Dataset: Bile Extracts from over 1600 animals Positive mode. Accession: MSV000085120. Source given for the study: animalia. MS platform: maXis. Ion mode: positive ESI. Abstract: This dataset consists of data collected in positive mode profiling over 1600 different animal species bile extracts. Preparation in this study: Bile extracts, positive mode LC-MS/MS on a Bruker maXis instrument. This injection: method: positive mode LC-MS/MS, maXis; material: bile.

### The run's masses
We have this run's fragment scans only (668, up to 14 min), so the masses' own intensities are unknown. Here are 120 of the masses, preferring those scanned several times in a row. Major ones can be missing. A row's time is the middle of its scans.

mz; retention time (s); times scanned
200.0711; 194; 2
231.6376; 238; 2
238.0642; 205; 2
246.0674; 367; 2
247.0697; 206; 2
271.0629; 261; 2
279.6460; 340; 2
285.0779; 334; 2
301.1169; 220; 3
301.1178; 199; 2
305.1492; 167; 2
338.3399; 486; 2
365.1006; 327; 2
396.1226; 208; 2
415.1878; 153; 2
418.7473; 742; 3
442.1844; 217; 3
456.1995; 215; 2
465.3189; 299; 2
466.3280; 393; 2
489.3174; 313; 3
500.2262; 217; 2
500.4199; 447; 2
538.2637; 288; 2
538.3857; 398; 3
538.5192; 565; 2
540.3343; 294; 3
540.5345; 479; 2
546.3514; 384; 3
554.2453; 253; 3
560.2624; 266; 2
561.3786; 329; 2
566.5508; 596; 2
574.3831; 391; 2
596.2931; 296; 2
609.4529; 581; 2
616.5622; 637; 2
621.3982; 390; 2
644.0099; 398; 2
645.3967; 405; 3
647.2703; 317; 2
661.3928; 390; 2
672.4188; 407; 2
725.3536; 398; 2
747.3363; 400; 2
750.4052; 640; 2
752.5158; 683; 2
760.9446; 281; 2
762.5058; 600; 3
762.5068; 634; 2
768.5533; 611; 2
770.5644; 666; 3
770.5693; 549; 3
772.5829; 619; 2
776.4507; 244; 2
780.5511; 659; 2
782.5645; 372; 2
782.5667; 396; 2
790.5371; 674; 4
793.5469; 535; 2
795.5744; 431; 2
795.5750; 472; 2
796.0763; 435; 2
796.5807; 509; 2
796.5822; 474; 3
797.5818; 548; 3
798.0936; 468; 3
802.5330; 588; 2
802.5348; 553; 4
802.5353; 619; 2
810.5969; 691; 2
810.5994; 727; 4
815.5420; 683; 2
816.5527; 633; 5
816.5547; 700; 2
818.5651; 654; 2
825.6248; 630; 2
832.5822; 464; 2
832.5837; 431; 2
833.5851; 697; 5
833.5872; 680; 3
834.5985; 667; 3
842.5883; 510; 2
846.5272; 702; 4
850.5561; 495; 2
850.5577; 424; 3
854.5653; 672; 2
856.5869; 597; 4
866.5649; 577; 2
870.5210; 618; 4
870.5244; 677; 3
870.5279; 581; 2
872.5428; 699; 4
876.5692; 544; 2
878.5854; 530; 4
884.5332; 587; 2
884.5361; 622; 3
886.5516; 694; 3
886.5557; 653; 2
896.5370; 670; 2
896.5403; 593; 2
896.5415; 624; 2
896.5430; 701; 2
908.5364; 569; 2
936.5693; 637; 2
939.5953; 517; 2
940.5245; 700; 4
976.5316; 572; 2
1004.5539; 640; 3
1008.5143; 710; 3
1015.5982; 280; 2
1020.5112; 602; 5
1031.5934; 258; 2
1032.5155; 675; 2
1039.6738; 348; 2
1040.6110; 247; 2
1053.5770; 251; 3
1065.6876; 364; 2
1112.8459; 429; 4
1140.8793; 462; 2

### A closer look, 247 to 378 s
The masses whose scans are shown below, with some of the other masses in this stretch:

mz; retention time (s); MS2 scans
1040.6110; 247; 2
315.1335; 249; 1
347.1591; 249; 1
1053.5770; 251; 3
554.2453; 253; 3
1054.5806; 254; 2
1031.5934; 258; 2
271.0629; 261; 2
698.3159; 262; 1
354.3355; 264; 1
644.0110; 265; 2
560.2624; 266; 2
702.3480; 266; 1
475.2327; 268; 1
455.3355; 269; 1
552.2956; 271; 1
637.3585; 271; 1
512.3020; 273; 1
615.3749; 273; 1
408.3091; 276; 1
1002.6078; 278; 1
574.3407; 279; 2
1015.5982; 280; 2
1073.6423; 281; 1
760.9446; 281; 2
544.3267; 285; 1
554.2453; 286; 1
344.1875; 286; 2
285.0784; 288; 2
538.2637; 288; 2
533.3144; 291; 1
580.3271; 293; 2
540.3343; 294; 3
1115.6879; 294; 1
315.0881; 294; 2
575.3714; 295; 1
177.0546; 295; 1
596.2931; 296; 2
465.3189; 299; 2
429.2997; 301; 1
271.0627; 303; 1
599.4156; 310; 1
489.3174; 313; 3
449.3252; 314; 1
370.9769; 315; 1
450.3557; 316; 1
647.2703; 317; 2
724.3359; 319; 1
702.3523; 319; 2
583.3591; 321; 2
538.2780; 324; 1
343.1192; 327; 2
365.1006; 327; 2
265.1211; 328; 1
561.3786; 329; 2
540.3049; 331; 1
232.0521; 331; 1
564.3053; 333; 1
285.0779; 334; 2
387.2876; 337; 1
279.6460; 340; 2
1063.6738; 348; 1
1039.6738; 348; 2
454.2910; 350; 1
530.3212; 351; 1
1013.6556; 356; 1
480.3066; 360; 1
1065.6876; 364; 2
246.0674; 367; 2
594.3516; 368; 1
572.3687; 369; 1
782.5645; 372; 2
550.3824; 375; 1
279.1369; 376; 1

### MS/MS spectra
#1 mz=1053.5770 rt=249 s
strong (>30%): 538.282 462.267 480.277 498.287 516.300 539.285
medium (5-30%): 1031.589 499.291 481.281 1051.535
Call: Ion formula C52H90N2NaO14S2+; adduct and structure open. Class: Steroids and steroid derivatives.

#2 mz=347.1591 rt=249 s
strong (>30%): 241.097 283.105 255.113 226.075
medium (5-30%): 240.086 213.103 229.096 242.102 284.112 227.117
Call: Ion C18H23N2O5+, likely [M+H]+ of C18H22N2O5; structure open.
Assigned peaks: 213.103 = C13H13N2O+; 227.117 = C14H15N2O+; 229.096 = C13H13N2O2+; 240.086 = C11H14NO5+; 241.097 = C14H13N2O2+; 255.113 = C15H15N2O2+ loss of C3H8O3; 283.105 = C16H15N2O3+

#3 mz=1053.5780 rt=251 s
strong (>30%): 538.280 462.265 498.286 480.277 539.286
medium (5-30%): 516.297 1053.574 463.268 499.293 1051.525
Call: Ion formula C52H90N2NaO14S2+; adduct and structure open. Class: Steroids and steroid derivatives.

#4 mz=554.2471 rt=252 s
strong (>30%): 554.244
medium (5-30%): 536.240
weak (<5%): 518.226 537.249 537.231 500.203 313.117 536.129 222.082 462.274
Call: Best ion formula, uncertain: C29H36N3O8+. This scan alone may not settle the call.
Assigned peaks: 313.117 = C17H17N2O4+; 500.203 = C25H30N3O8+ loss of C4H6; 518.226 = C29H32N3O6+ loss of 2 H2O; 536.240 = C29H34N3O7+ loss of H2O; 537.249 = C29H35N3O7+•; 554.244 = C29H36N3O8+ (precursor)

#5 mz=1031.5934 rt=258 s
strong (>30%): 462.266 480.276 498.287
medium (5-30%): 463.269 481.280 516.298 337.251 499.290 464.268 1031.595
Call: Ion formula C52H91N2O14S2+; adduct and structure open. Class: Steroids and steroid derivatives.

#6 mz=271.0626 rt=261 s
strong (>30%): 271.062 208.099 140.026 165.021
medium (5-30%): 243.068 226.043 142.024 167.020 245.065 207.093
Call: Ion C15H12ClN2O+, likely [M+H]+ of C15H11ClN2O; structure open. Class: Benzodiazepines.
Assigned peaks: 140.026 = C7H7ClN+; 165.021 = C8H6ClN2+; 207.093 = C14H11N2+ loss of CHClO; 208.099 = C14H12N2+•; 226.043 = C14H9ClN+ loss of CH3NO; 243.068 = C14H12ClN2+ loss of CO; 271.062 = C15H12ClN2O+ (precursor)

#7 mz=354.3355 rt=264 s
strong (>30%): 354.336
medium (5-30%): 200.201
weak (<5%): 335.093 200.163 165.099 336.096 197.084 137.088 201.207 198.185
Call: Best ion formula, uncertain: C22H44NO2+.
Assigned peaks: 198.185 = C12H24NO+; 200.163 = C11H22NO2+; 200.201 = C12H26NO+; 354.336 = C22H44NO2+ (precursor)

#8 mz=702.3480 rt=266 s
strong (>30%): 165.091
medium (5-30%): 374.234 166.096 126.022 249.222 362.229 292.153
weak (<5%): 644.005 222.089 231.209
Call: Formula candidates: C41H47F3N3O4+, score 0.83. If right, neutral C41H46F3N3O4, [M+H]+.

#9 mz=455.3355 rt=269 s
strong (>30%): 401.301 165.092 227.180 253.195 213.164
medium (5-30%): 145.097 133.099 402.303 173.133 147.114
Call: Ion C26H47O6+, likely [M+H]+ of C26H46O6; structure open.

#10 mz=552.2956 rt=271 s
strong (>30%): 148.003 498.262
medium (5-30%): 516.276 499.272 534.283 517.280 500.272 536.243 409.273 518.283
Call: Level 3: related to the [M+Na]+ ion of (((3a,7a,14a)-3,7,14-trihydroxy-24-oxocholan-24-yl)amino)ethanesulfonic acid, CC(CCC(=O)NCCS(=O)(=O)O)C1CCC2(O)C3C(O)CC4CC(O)CCC4(C)C3CCC12C, with +CH2 (+14.0157 Da). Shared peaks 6, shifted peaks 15. So [M+Na]+ of C27H47NO7S. Most simply one more CH2 (methylated form or homolog), position undetermined. The scaffold is a hypothesis.
Assigned peaks: 534.283 = C27H45NNaO6S+ loss of H2O

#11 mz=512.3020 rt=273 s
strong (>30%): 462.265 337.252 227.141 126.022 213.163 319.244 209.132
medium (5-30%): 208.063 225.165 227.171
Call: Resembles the [M+H-H2O]+ spectrum of Taurocholic acid (CC(CCC(=O)NCCS(=O)(=O)O)C1CCC2C3C(O)CC4CC(O)CCC4(C)C3CC(O)C12C, m/z 498.2884); the precursor differs by +CH2. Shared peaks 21, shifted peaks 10. That gives C27H46NO6S+. The link is tentative.
Assigned peaks: 126.022 = C2H8NO3S+; 208.063 = C7H14NO4S+; 209.132 = C16H17+; 213.163 = C16H21+; 225.165 = C14H25S+; 227.141 = C16H19O+; 337.252 = C24H33O+; 462.265 = C26H40NO4S+

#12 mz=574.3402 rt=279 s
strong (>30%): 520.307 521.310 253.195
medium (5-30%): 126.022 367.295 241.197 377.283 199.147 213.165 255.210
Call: [M+H]+ of C29H51NO8S; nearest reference CC(CCC(O)C(C)C(=O)NCCS(=O)(=O)O)C1CCC2C3C(O)CC4CC(O)CCC4(C)C3CC(O)C12C, or a close isomer.
Assigned peaks: 126.022 = C2H8NO3S+; 199.147 = C15H19+; 213.165 = C16H21+; 241.197 = C15H29S+; 253.195 = C19H25+; 255.210 = C19H27+; 377.283 = C27H37O+; 520.307 = C29H46NO5S+ loss of 3 H2O

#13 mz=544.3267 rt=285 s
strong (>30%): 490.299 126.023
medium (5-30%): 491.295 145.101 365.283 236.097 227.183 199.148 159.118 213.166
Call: Ion C28H50NO7S+, likely [M+H]+ of C28H49NO7S; structure open. Class: Steroids and steroid derivatives.
Possible structures for C28H49NO7S [M+H]+ (probability): CC(CC(C)C1CCC2C3C(O)C(C)C4CC(O)CCC4(C)C3CC(O)C12C)C(=O)NCCS(=O)(=O)O 11%; CC(CCCCC(=O)NCCS(=O)(=O)O)C1CCC2C3C(O)CC4CC(O)CCC4(C)C3CC(O)C12C (in silico) 8%; CCC1C(O)C2C3CCC(C(C)CCC(=O)NCCS(=O)(=O)O)C3(C)CC(O)C2C2(C)CCC(O)CC12 5%; CC12CCC(O)CC1CC(O)C1C2CC(O)C2(C)C1CCC2(C)C(C)(C)CCC(=O)NCCS(=O)(=O)O 3%; other 73%
Assigned peaks: 126.023 = C2H8NO3S+; 145.101 = C11H13+; 199.148 = C15H19+; 213.166 = C13H25S+; 227.183 = C14H27S+; 365.283 = C26H37O+; 490.299 = C28H44NO4S+ loss of 3 H2O

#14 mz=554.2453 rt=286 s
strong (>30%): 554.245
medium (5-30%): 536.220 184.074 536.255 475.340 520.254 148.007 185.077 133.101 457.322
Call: Low-mass fragments fit 133.101 C10H13+.

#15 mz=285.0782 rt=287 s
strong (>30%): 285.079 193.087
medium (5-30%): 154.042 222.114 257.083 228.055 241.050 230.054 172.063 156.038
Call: Ion C16H14ClN2O+, likely [M+H]+ of C16H13ClN2O; structure open. Class: Benzodiazepines.
Assigned peaks: 154.042 = C8H9ClN+; 172.063 = C10H8N2O+•; 193.087 = C14H11N+•; 222.114 = C15H14N2+•; 228.055 = C14H11ClN+ loss of C2H3NO; 257.083 = C15H14ClN2+ loss of CO; 285.079 = C16H14ClN2O+ (precursor)

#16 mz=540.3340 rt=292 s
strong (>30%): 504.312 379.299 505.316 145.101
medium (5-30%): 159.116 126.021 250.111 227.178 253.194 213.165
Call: Ion formula C29H50NO6S+; adduct and structure open. Class: Steroids and steroid derivatives.
Assigned peaks: 126.021 = C2H8NO3S+; 145.101 = C11H13+; 159.116 = C12H15+; 213.165 = C13H25S+; 227.178 = C17H23+; 250.111 = C10H20NO4S+; 253.194 = C19H25+; 504.312 = C29H46NO4S+ loss of 2 H2O

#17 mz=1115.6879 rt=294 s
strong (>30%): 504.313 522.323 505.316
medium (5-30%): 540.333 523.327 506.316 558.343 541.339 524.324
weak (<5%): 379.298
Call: Ion formula C58H103N2O14S2+; adduct and structure open. Class: Steroids and steroid derivatives.

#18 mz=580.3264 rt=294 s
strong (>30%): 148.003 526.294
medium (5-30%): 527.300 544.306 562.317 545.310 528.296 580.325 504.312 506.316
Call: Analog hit: (((3a,7a,14a)-3,7,14-trihydroxy-24-oxocholan-24-yl)amino)ethanesulfonic acid | CC(CCC(=O)NCCS(=O)(=O)O)C1CCC2(O)C3C(O)CC4CC(O)CCC4(C)C3CCC12C | [M+Na]+ | delta +42.0470 | +C3H6. (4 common, 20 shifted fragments) Ion C29H51NNaO7S+, neutral C29H51NO7S. The link is tentative.
Assigned peaks: 506.316 = C25H48NO7S+ loss of C4H3Na; 562.317 = C29H49NNaO6S+ loss of H2O; 580.325 = C29H51NNaO7S+ (precursor)

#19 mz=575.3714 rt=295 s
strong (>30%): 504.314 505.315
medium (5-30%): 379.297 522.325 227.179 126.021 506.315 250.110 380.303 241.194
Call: Elutes with scan 18, and together they fit one molecule, C29H51NO7S, as [M+Na]+ there and [M+NH4]+ here. So this ion is probably C29H55N2O7S+.
Possible structures for C29H51NO7S [M+NH4]+ (probability): CC(CCCC(C)C1CCC2C3C(O)CC4CC(O)CCC4(C)C3CC(O)C12C)C(=O)NCCS(=O)(=O)O 47%; other 53%
Assigned peaks: 227.179 = C17H23+; 241.194 = C18H25+; 250.110 = C10H20NO4S+; 504.314 = C29H46NO4S+; 522.325 = C29H48NO5S+ loss of 2 H2O + NH3

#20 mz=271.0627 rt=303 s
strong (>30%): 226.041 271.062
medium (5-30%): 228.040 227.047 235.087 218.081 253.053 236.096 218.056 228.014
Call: Ion C15H12ClN2O+, likely [M+H]+ of C15H11ClN2O; structure open.
Possible structures for C15H11ClN2O [M+H]+ (probability): 4-[(7-chloroquinolin-4-yl)amino]phenol, Oc1ccc(Nc2ccnc3cc(Cl)ccc23)cc1 15%; 3-amino-6-chloro-4-phenyl-1H-quinolin-2-one, Nc1c(-c2ccccc2)c2cc(Cl)ccc2[nH]c1=O 8%; other 77%
Assigned peaks: 226.041 = C14H9ClN+ loss of CH3NO; 235.087 = C15H11N2O+ loss of HCl; 253.053 = C15H10ClN2+ loss of H2O; 271.062 = C15H12ClN2O+ (precursor)

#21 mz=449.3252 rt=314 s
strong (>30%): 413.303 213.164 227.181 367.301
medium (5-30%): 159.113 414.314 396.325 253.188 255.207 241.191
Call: Ion formula C27H45O5+; adduct and structure open. Class: Steroids and steroid derivatives.
Assigned peaks: 213.164 = C16H21+; 227.181 = C17H23+; 367.301 = C26H39O+; 413.303 = C27H41O3+ loss of 2 H2O; 414.314 = C27H42O3+•

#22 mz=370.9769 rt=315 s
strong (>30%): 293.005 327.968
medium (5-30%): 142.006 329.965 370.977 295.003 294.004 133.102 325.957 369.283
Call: Mass differences fit CH3NO to 325.957. Low-mass fragments fit 133.102 C10H13+.

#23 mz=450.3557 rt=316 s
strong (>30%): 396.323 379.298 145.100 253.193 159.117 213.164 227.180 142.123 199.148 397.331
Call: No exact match. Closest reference: Anhydroscymnol, CC(CCC1OCC1CO)C1CCC2C3C(O)CC4CC(O)CCC4(C)C3CC(O)C12C ([M+H]+ 451.3418), shifted by -0.9840 (+HN -O). 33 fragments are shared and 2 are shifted. That gives C27H47NO4 ([M+H]+). The scaffold is a hypothesis.
Assigned peaks: 145.100 = C11H13+; 159.117 = C12H15+; 199.148 = C15H19+; 213.164 = C16H21+; 227.180 = C17H23+; 379.298 = C27H39O+; 396.323 = C27H42NO+ loss of 3 H2O; 397.331 = C24H45O4+ loss of C3H3N

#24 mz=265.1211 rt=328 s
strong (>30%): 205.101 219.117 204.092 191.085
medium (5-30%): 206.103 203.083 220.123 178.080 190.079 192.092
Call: Ion C18H17O2+, likely [M+H]+ of C18H16O2; structure open.
Assigned peaks: 191.085 = C15H11+ loss of C3H6O2; 204.092 = C16H12+•; 205.101 = C16H13+ loss of C2H4O2; 219.117 = C17H15+ loss of CH2O2

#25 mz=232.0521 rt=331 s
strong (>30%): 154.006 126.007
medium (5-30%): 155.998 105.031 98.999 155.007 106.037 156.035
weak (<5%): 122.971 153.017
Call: Best ion formula, uncertain: C13H11ClNO+. The call may need more than this one scan.
Possible structures for C13H10ClNO [M+H]+ (probability): 2-Amino-5-chlorobenzophenone, Nc1ccc(Cl)cc1C(=O)c1ccccc1 54%; (2-amino-4-chlorophenyl)-phenylmethanone, Nc1cc(Cl)ccc1C(=O)c1ccccc1 3%; other 43%
Assigned peaks: 98.999 = C5H4Cl+; 154.006 = C7H5ClNO+ loss of C6H6

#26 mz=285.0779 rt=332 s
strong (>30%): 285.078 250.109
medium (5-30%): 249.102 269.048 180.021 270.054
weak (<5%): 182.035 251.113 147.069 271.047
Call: Ion C16H14ClN2O+, likely [M+H]+ of C16H13ClN2O; structure open.
Possible structures for C16H13ClN2O [M+H]+ (probability): 3-amino-6-chloro-1-methyl-4-phenylquinolin-2-one, Cn1c(=O)c(N)c(-c2ccccc2)c2cc(Cl)ccc21 29%; other 71%
Assigned peaks: 180.021 = C9H7ClNO+; 182.035 = C9H9ClNO+; 249.102 = C16H13N2O+ loss of HCl; 250.109 = C16H14N2O+•; 269.048 = C15H10ClN2O+ loss of CH4; 270.054 = C15H11ClN2O+•; 285.078 = C16H14ClN2O+ (precursor)

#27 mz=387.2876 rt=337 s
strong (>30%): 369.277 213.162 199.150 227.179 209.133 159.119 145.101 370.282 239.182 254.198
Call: Cholic Acid, Methyl Ester, COC(=O)CCC(C)C1CCC2C3C(O)CC4CC(O)CCC4(C)C3CC(O)C12C; C25H42O5, [M+H-2H2O]+. No standard was run. Class: Steroids and steroid derivatives.
Possible structures for C25H42O5 [M+H-2H2O]+ (probability): Cholic Acid, Methyl Ester, COC(=O)CCC(C)C1CCC2C3C(O)CC4CC(O)CCC4(C)C3CC(O)C12C 90%; other 10%
Assigned peaks: 145.101 = C11H13+; 209.133 = C16H17+; 213.162 = C16H21+; 227.179 = C17H23+; 369.277 = C25H37O2+ loss of H2O

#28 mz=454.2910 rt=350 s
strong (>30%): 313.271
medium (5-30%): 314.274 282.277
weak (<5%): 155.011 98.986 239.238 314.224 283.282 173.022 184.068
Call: Lipid: LPE 16:0 (C21H44NO7P, [M+H]+). The spectrum gives chain length, not branching or attachment site.
Assigned peaks: 155.011 = C3H8O5P+; 282.277 = C18H36NO+; 313.271 = C19H37O3+

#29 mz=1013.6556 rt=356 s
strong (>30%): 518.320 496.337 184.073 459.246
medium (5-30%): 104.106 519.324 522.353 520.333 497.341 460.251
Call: Ion formula C48H100N2NaO14P2+; adduct and structure open. Class: Glycerophospholipids.
Assigned peaks: 104.106 = C5H14NO+

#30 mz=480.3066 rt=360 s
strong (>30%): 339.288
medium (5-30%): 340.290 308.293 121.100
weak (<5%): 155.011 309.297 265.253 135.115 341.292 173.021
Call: [M+H]+ of LPE 18:1, C23H46NO7P (rule-based lipid annotation).
Assigned peaks: 121.100 = C9H13+; 155.011 = C3H8O5P+; 308.293 = C20H38NO+; 339.288 = C21H39O3+

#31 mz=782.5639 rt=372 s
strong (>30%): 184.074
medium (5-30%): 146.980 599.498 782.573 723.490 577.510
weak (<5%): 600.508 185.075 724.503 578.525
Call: Best ion formula, uncertain: C42H82NNaO8P+. Class: Glycerophospholipids.
Assigned peaks: 723.490 = C39H73NaO8P+ loss of C3H9N; 782.573 = C42H82NNaO8P+ (precursor)

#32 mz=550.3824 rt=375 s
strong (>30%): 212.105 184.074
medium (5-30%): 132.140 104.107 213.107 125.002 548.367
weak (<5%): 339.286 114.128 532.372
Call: Fragments are those of a lysophosphatidylcholine. Mass fits LPC 20:1, C28H56NO7P, as [M+H]+.
Assigned peaks: 104.107 = C5H14NO+

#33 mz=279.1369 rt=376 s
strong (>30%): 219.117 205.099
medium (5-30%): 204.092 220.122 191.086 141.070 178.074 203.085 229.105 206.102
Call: Ion C19H19O2+, likely [M+H]+ of C19H18O2; structure open.
Assigned peaks: 141.070 = C11H9+; 191.086 = C15H11+ loss of C4H8O2; 203.085 = C16H11+ loss of C3H8O2; 204.092 = C16H12+•; 205.099 = C16H13+ loss of C3H6O2; 219.117 = C17H15+ loss of C2H4O2

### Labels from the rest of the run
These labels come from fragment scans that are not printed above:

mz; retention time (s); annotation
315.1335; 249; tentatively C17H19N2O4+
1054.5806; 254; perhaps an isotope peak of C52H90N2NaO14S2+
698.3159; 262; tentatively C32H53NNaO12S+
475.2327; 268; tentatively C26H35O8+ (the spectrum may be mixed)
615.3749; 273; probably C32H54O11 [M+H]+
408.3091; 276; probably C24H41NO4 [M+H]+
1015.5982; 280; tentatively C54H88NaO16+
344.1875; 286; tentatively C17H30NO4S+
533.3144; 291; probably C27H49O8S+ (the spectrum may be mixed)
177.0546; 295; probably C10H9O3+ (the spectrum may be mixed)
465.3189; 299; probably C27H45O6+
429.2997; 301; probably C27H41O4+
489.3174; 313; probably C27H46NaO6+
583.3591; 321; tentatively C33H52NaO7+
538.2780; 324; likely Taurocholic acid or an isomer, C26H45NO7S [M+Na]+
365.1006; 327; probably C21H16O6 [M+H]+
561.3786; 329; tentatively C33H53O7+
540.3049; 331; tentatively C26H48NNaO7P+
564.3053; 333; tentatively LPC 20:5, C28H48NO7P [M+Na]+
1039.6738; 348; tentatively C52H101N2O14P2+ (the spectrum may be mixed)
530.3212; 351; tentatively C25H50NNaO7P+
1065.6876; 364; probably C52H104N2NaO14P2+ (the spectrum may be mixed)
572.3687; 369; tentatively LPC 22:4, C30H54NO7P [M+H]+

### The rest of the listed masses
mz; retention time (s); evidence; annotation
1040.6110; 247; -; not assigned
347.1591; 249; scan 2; probably C18H22N2O5 [M+H]+
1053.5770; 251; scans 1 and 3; C52H90N2NaO14S2+
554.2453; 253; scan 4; tentatively C29H36N3O8+
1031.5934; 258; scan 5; C52H91N2O14S2+
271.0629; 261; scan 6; probably C15H11ClN2O [M+H]+
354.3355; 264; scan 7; tentatively C22H44NO2+
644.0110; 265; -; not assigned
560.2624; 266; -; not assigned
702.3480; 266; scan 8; not assigned
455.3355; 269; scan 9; probably C26H46O6 [M+H]+
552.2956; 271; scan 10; probably C27H47NO7S [M+Na]+
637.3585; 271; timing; probably [M+Na]+ of the molecule that gives 615.3749 (C32H54O11)
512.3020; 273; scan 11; C27H46NO6S+
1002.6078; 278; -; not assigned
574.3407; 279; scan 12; tentatively CC(CCC(O)C(C)C(=O)NCCS(=O)(=O)O)C1CCC2C3C(O)CC4CC(O)CCC4(C)C3CC(O)C12C or an isomer, C29H51NO8S [M+H]+
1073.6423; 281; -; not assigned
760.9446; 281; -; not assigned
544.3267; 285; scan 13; probably C28H49NO7S [M+H]+
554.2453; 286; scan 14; not assigned
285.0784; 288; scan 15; probably C16H13ClN2O [M+H]+
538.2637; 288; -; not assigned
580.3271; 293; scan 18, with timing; probably [M+Na]+ of the molecule that gives 575.3714 (C29H51NO7S)
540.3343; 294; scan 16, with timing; probably [M+H-H2O]+ of the molecule that gives 575.3714 (C29H51NO7S)
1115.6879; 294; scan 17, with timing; probably [2M+H]+ of the molecule that gives 575.3714 (C29H51NO7S)
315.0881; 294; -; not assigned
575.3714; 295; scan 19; probably C29H51NO7S [M+NH4]+
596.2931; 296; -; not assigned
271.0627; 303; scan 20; probably C15H11ClN2O [M+H]+
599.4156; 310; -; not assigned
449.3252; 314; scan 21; C27H45O5+
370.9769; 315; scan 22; not assigned
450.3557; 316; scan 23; probably C27H47NO4 [M+H]+
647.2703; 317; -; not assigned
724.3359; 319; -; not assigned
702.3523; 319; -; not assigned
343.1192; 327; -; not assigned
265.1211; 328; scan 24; probably C18H16O2 [M+H]+
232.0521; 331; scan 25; tentatively C13H11ClNO+
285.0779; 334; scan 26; probably C16H13ClN2O [M+H]+
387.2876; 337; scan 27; Cholic Acid, Methyl Ester, C25H42O5 [M+H-2H2O]+
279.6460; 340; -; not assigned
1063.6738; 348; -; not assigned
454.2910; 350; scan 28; LPE 16:0, C21H44NO7P [M+H]+
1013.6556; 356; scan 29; C48H100N2NaO14P2+
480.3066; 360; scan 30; LPE 18:1, C23H46NO7P [M+H]+
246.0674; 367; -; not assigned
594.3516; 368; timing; probably [M+Na]+ of the molecule that gives 572.3687 (tentatively LPC 22:4)
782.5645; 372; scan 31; tentatively C42H82NNaO8P+
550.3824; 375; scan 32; LPC 20:1, C28H56NO7P [M+H]+
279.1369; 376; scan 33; probably C19H18O2 [M+H]+

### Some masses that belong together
- At 273 s, 2 masses probably come from one molecule, C32H54O11: 615.3749 [M+H]+ and 637.3585 [M+Na]+.
- At 295 s, 4 masses probably come from one molecule, C29H51NO7S: 575.3714 [M+NH4]+, 580.3271 [M+Na]+, 540.3343 [M+H-H2O]+ and 1115.6879 [2M+H]+.
- At 369 s, 2 masses probably come from one molecule, tentatively LPC 22:4 (C30H54NO7P): 572.3687 [M+H]+ and 594.3516 [M+Na]+.